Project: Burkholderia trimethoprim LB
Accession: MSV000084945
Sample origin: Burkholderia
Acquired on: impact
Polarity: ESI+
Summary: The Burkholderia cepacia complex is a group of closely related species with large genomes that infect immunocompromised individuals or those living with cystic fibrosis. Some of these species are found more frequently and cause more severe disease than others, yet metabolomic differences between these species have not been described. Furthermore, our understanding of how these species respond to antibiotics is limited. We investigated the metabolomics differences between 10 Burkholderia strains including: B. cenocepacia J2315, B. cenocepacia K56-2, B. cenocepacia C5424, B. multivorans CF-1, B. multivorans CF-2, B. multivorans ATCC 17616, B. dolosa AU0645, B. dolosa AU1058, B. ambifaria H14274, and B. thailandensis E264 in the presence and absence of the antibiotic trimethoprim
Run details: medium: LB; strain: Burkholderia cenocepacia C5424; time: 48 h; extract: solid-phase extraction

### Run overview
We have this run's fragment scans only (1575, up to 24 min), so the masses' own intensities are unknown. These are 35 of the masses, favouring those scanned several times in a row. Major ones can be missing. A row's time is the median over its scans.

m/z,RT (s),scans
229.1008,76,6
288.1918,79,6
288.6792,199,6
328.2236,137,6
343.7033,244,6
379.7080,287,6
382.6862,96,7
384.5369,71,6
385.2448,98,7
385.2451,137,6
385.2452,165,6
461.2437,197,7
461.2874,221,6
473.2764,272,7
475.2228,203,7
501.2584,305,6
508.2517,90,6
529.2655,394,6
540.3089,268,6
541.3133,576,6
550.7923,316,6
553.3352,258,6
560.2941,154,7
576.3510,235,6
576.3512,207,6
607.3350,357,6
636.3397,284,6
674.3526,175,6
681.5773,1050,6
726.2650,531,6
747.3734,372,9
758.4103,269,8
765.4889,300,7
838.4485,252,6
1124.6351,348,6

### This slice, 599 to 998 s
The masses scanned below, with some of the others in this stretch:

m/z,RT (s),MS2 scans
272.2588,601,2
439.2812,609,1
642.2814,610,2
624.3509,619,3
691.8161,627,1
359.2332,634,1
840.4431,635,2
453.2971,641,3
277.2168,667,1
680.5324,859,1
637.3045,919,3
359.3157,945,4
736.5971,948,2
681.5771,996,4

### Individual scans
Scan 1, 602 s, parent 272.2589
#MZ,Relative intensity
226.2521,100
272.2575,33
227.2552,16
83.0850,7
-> [M+H]+ of C16H33NO2; a weak lead is 2-aminohexadecanoic acid, CCCCCCCCCCCCCCC(N)C(=O)O or something close to it. Class: Carboxylic acids and derivatives.
Peak assignments:
- 272.2575 precursor
- 226.2521 C15H32N+ (CH2O2 lost)
- 83.0850 C6H11+

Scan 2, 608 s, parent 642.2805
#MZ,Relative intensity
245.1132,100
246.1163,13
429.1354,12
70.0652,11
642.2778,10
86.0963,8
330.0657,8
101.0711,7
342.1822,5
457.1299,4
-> By mass alone: 101.0711 C4H9N2O+, 86.0963 C5H12N+, 70.0652 C4H8N+.

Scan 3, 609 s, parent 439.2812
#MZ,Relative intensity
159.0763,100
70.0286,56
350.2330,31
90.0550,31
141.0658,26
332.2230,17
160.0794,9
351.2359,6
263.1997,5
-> Ion formula probably C23H39N2O6+.
Peak assignments:
- 350.2330 C20H32NO4+ (C3H7NO2 lost)
- 263.1997 C17H27O2+
- 159.0763 C6H11N2O3+
- 141.0658 C6H9N2O2+
- 90.0550 C3H8NO2+
- 70.0286 C3H4NO+

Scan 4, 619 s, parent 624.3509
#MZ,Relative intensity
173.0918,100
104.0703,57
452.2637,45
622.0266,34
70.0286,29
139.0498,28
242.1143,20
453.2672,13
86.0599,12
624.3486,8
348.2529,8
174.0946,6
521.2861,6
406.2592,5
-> By mass alone: 173.0918 C7H13N2O3+, 139.0498 C6H7N2O2+, 104.0703 C4H10NO2+, 86.0599 C4H8NO+, 70.0286 C3H4NO+.

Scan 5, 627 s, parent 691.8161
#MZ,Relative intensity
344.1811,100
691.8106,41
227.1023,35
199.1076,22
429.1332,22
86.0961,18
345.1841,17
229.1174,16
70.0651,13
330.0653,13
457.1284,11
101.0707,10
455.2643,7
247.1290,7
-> By mass alone: 101.0707 C4H9N2O+, 86.0961 C5H12N+, 70.0651 C4H8N+.

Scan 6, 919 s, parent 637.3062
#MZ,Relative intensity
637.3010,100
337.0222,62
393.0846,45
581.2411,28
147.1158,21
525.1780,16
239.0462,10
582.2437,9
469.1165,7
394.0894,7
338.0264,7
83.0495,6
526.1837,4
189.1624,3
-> Likely formula C33H50O8P2 ([M+H]+, ion C33H51O8P2+). Class: Organic phosphoric acids and derivatives.
Ranked candidates for C33H50O8P2 [M+H]+:
- CC(C)(C)c1ccc(OP2(=O)OCC3(CO2)COP(=O)(Oc2ccc(C(C)(C)C)cc2C(C)(C)C)OC3)c(C(C)(C)C)c1, p=0.48
- not listed, p=0.52
Peak assignments:
- 637.3010 precursor
- 581.2411 C29H43O8P2+ (C4H8 lost)
- 525.1780 C25H35O8P2+
- 469.1165 C21H27O8P2+
- 393.0846 C15H23O8P2+
- 337.0222 C11H15O8P2+
- 239.0462 C11H12O4P+
- 147.1158 C11H15+
- 83.0495 C5H7O+

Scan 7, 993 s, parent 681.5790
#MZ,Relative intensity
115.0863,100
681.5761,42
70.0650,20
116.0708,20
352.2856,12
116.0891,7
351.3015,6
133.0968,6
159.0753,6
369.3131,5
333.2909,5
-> [M+H]+ of C40H76N2O6; a weak lead is CCCCCCCCCCCCCC(CC(=O)NC(CCCN)C(=O)O)OC(=O)CC(O)CCCCCCCC1CC1CCCCCC or something close to it. Class: Carboxylic acids and derivatives.
Peak assignments:
- 681.5761 precursor
- 369.3131 C26H41O+
- 352.2856 C21H38NO3+
- 351.3015 C21H39N2O2+
- 333.2909 C21H37N2O+
- 159.0753 C6H11N2O3+
- 133.0968 C5H13N2O2+
- 116.0708 C5H10NO2+
- 115.0863 C5H11N2O+
- 70.0650 C4H8N+

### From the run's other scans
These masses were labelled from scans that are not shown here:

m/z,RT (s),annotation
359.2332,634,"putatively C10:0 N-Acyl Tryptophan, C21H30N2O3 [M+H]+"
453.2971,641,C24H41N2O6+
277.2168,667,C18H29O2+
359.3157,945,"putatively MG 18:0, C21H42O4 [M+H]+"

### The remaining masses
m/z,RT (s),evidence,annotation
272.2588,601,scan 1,"tentatively 2-aminohexadecanoic acid or an isomer, C16H33NO2 [M+H]+"
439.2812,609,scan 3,tentatively C23H39N2O6+
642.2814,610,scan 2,unknown
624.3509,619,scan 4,unknown
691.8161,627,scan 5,unknown
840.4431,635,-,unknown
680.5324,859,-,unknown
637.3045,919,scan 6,probably C33H50O8P2 [M+H]+
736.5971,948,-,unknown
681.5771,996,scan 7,"tentatively CCCCCCCCCCCCCC(CC(=O)NC(CCCN)C(=O)O)OC(=O)CC(O)CCCCCCCC1CC1CCCCCC or an isomer, C40H76N2O6 [M+H]+"